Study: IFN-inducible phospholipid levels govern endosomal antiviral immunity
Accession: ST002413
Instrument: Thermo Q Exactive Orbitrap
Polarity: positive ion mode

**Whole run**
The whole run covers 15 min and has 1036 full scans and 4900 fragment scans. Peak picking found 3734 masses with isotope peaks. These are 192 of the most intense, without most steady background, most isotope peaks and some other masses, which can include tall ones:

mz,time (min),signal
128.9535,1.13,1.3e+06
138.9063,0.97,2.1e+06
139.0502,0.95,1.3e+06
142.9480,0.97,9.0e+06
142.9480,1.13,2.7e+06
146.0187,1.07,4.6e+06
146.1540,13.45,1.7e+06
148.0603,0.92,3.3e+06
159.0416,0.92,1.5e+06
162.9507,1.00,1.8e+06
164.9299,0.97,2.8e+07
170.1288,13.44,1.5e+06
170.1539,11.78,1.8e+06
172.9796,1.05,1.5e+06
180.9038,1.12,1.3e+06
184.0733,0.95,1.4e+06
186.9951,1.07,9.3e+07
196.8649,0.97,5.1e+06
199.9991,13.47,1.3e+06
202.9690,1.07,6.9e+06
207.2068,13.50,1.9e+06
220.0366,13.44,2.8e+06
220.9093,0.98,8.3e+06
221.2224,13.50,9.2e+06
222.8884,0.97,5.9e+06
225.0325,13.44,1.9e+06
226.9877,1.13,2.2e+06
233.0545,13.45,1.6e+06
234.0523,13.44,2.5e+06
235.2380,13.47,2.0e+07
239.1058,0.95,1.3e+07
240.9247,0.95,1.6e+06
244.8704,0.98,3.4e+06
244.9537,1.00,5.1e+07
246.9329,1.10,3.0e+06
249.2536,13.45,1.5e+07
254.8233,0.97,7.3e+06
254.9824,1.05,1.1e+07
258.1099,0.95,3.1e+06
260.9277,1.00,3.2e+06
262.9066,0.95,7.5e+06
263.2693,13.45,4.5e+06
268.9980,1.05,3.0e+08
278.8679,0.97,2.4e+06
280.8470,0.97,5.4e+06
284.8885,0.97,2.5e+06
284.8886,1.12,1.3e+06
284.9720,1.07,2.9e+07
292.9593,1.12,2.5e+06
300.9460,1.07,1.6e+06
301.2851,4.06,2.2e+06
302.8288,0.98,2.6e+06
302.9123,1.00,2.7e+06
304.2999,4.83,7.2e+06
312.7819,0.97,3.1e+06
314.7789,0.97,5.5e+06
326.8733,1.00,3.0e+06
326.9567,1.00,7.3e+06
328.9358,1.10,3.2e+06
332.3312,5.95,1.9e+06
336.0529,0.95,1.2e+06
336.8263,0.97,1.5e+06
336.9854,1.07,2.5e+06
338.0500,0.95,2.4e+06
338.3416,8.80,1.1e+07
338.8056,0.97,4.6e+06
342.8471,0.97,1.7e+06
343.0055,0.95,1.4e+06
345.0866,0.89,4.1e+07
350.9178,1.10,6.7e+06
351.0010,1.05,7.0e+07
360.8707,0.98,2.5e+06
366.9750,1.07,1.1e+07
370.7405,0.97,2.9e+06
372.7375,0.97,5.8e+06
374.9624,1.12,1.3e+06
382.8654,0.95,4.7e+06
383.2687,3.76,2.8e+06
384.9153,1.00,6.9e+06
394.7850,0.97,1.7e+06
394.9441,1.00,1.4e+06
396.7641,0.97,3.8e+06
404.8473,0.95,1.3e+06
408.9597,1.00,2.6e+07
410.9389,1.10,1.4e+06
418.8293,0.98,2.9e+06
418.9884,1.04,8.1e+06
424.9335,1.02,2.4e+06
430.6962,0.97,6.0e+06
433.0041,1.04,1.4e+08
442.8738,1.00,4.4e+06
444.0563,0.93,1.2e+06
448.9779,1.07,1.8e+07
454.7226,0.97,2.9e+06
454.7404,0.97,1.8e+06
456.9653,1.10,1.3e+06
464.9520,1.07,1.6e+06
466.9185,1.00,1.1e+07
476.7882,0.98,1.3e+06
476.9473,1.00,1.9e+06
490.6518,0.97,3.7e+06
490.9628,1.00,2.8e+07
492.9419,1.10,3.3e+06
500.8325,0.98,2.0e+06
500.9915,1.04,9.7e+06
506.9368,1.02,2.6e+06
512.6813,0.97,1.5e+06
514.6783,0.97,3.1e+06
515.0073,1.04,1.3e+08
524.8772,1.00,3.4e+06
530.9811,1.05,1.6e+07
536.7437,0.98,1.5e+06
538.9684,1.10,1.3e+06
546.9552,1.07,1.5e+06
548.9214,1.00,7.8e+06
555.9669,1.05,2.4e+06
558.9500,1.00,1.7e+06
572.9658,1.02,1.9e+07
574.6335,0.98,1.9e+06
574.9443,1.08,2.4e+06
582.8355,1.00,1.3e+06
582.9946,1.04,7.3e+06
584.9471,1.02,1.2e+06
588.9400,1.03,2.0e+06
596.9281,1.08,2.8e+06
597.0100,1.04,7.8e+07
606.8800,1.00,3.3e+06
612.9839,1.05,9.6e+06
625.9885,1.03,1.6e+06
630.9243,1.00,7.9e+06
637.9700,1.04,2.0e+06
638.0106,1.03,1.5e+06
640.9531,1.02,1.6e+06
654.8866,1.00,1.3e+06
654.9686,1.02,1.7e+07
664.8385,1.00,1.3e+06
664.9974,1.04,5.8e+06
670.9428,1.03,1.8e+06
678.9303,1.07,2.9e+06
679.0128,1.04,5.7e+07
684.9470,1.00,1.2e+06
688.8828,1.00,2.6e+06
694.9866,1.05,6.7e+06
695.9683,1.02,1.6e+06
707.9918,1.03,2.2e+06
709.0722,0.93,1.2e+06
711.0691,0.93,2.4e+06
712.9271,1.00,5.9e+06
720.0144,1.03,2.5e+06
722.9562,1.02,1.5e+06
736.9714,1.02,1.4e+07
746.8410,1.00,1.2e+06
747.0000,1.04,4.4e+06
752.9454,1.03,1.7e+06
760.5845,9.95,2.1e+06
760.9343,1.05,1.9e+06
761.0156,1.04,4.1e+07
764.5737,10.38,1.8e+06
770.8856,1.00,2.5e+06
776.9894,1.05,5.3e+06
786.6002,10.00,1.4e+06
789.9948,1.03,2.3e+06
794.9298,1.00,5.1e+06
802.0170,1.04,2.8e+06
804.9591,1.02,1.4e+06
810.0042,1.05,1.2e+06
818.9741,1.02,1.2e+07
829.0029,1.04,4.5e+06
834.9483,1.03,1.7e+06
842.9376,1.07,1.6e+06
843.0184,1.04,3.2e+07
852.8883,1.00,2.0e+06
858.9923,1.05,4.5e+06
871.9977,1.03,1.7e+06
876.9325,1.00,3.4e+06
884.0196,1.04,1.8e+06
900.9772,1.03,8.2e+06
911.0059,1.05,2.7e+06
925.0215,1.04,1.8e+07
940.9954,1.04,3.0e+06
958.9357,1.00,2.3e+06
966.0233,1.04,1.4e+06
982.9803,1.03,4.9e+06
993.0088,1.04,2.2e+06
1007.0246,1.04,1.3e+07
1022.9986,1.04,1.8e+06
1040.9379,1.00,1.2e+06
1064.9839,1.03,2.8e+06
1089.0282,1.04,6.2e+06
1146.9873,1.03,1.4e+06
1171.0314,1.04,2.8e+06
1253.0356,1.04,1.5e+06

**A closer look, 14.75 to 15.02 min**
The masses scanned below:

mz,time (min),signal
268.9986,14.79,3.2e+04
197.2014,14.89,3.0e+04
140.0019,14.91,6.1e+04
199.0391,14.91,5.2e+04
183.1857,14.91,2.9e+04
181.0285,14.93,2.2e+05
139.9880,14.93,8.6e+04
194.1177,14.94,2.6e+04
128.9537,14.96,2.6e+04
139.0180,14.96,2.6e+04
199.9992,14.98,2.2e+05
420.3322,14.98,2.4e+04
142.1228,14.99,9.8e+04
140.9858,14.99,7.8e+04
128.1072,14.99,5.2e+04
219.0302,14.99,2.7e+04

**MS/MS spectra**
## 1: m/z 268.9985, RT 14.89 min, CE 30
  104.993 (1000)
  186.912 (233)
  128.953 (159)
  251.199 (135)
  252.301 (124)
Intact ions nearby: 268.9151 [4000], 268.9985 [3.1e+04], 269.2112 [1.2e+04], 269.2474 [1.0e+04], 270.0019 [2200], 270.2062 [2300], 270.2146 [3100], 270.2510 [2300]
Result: Probably not a sample metabolite as such: salt cluster ion, C6H9O6Na4+. A better scan would help confirm this. Estimated probability 0.95.

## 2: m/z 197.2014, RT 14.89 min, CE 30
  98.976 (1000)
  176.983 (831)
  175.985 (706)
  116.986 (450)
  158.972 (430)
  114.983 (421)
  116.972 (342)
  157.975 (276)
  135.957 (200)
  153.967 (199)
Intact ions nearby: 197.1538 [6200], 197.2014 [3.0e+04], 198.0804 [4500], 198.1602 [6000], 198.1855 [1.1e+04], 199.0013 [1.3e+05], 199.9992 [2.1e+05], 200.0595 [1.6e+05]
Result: No formula scored well. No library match.

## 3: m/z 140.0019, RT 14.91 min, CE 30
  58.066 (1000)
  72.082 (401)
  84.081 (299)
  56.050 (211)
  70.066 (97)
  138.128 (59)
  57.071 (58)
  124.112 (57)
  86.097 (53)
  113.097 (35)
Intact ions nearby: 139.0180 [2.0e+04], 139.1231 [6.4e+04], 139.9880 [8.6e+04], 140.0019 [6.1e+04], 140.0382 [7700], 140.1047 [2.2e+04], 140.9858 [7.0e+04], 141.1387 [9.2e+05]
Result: No formula scored well. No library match. The spectrum may be mixed.

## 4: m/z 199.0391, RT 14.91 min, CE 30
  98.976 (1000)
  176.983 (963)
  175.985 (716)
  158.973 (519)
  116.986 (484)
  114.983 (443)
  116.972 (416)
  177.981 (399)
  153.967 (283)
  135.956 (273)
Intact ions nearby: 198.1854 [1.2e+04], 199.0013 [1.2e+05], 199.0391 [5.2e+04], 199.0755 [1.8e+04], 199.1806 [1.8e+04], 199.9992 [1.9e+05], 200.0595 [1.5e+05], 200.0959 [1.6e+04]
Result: Reads as inorganic or metal-containing ion. Estimated probability 0.80. The spectrum may be mixed.

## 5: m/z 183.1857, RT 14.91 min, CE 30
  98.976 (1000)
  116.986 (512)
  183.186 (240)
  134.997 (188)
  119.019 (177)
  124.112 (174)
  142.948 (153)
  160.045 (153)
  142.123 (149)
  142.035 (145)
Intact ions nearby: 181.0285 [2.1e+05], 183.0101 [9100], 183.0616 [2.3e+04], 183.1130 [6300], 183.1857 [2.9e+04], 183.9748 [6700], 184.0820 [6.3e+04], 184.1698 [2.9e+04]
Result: Best ion formula, uncertain: C11H23N2+. This spectrum alone may not be enough to confirm it. Much of the strong signal is not assigned to this ion. The spectrum may be mixed.

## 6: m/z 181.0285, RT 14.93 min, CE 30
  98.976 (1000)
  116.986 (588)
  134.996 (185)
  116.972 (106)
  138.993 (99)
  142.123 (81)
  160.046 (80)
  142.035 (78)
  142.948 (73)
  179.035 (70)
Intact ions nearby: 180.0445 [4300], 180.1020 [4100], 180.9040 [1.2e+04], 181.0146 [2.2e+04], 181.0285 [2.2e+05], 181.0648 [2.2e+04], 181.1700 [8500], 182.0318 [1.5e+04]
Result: Probably not a sample metabolite as such: calcium adduct ion, CaC6H9N2O2+. Estimated probability 0.68.

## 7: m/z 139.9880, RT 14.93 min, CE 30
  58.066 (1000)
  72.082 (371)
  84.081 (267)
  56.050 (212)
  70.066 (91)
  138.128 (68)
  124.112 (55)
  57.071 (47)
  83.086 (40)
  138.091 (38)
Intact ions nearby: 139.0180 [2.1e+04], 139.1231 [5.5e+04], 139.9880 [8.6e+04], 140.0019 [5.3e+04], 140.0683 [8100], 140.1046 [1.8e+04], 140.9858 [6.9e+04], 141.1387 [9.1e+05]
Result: No formula scored well. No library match. The spectrum may be mixed.

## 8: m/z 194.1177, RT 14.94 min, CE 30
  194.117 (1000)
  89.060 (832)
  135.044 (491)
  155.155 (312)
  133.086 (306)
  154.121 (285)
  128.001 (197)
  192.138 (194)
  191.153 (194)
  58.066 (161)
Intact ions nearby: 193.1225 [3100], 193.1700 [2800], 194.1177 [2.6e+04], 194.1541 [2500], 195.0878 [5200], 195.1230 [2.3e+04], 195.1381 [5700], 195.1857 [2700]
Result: Mass differences fit C3H9N to 135.044. Low-mass fragments fit 89.060 C4H9O2+, 58.066 C3H8N+. No formula scored well. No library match.

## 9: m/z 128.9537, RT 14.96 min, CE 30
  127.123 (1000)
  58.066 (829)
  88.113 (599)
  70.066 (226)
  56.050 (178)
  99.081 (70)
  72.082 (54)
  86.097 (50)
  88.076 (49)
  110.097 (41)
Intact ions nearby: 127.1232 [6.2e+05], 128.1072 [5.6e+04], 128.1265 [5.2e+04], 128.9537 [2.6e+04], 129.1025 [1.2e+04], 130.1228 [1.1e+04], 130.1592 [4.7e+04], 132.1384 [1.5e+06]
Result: No formula scored well. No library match.

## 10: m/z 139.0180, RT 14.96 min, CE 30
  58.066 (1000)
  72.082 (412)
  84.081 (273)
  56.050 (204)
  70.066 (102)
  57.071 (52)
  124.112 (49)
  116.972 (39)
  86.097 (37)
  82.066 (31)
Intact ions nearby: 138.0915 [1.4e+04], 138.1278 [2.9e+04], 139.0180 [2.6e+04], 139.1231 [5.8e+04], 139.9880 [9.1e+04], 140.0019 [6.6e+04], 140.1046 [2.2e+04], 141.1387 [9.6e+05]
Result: No formula scored well. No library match. The spectrum may be mixed.

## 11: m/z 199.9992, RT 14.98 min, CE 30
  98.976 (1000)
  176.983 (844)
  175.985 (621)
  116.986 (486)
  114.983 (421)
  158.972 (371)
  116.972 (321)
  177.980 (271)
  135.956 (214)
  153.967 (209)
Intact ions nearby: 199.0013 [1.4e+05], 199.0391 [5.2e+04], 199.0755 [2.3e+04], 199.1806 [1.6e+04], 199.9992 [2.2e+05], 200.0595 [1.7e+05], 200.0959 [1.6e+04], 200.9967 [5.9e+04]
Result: Reads as inorganic or metal-containing ion. Estimated probability 0.80. The spectrum may be mixed.

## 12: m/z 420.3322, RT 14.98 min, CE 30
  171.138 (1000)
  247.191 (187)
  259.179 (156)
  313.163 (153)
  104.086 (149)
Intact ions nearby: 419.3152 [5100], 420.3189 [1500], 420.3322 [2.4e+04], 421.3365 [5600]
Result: Composition C22H46NO6+; not identified further. Estimated probability 0.95.
Candidates for C22H42O6 [M+NH4]+, with the chance of each: Triethylene glycol bis(2-ethylhexanoate), CCCCC(CC)C(=O)OCCOCCOCCOC(=O)C(CC)CCCC, p=0.16; none of these, p=0.84
Fragment ions: 171.138 C10H19O2+; 247.191 C13H27O4+

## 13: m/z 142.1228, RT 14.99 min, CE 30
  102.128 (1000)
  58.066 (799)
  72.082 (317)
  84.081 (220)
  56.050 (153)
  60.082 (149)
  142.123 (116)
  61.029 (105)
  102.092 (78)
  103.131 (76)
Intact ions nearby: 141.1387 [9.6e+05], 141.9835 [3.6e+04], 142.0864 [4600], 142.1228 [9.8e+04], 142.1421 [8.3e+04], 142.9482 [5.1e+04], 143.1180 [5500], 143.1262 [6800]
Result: Likely formula C8H15NO ([M+H]+, ion C8H16NO+). Estimated probability 0.80. The spectrum may be mixed.
Fragment ions: 56.050 C3H6N+ (loss of C5H10O); 58.066 C3H8N+ (loss of C5H8O); 60.082 C3H10N+ (loss of C5H6O); 72.082 C4H10N+ (loss of C4H6O); 84.081 C5H10N+ (loss of C3H6O); 102.092 C5H12NO+ (loss of C3H4); 142.123 C8H16NO+ precursor

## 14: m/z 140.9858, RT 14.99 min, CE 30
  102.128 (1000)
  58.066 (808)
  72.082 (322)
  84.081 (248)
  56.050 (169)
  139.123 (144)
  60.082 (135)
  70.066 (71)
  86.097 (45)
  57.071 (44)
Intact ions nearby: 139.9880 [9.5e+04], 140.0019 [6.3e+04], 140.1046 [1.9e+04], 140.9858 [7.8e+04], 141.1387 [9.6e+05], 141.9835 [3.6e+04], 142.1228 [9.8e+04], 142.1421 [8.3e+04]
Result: No formula scored well. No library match. The spectrum may be mixed.

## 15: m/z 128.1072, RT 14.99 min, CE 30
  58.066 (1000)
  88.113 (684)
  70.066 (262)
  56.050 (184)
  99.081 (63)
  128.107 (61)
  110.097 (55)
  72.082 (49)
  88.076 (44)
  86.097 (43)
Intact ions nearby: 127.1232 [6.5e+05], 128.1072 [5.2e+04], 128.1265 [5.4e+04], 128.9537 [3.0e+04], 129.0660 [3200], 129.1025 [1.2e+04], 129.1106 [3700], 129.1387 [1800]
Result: Likely formula C7H13NO ([M+H]+, ion C7H14NO+). Estimated probability 0.86. The spectrum may be mixed.
Fragment ions: 56.050 C3H6N+ (loss of C4H8O); 58.066 C3H8N+ (loss of C4H6O); 70.066 C4H8N+ (loss of C3H6O); 72.082 C4H10N+ (loss of C3H4O); 86.097 C5H12N+ (loss of C2H2O); 88.076 C4H10NO+ (loss of C3H4); 99.081 C6H11O+ (loss of CH3N); 110.097 C7H12N+ (loss of H2O); 128.107 C7H14NO+ precursor

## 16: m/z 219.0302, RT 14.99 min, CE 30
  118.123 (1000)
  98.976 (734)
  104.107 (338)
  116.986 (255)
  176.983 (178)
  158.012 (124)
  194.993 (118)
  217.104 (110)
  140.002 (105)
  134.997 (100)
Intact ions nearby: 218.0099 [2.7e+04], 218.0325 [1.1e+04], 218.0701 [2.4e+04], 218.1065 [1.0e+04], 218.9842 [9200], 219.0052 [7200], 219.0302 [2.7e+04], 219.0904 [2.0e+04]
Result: No formula scored well. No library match. The spectrum may be mixed.

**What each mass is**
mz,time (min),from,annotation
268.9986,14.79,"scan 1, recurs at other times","probably a salt cluster ion (perhaps background, or a peak's tail)"
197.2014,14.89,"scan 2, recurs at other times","unlabelled (perhaps background, or a peak's tail)"
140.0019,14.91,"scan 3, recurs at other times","unlabelled (perhaps background, or a peak's tail)"
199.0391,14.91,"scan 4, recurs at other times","probably an inorganic or metal-containing ion (perhaps background, or a peak's tail)"
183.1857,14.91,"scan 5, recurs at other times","tentatively C11H23N2+ (the spectrum may be mixed) (perhaps background, or a peak's tail)"
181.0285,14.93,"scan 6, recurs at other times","probably a calcium adduct ion (perhaps background, or a peak's tail)"
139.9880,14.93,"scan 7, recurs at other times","unlabelled (perhaps background, or a peak's tail)"
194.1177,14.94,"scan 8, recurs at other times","unlabelled (perhaps background, or a peak's tail)"
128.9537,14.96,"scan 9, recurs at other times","unlabelled (perhaps background, or a peak's tail)"
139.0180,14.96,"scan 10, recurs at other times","unlabelled (perhaps background, or a peak's tail)"
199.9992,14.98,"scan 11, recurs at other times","probably an inorganic or metal-containing ion (perhaps background, or a peak's tail)"
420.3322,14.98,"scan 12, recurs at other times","C22H46NO6+ (perhaps background, or a peak's tail)"
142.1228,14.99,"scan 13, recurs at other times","probably C8H15NO [M+H]+ (the spectrum may be mixed) (perhaps background, or a peak's tail)"
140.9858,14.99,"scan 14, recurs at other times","unlabelled (perhaps background, or a peak's tail)"
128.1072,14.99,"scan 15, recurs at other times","probably C7H13NO [M+H]+ (the spectrum may be mixed) (perhaps background, or a peak's tail)"
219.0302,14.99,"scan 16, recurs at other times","unlabelled (perhaps background, or a peak's tail)"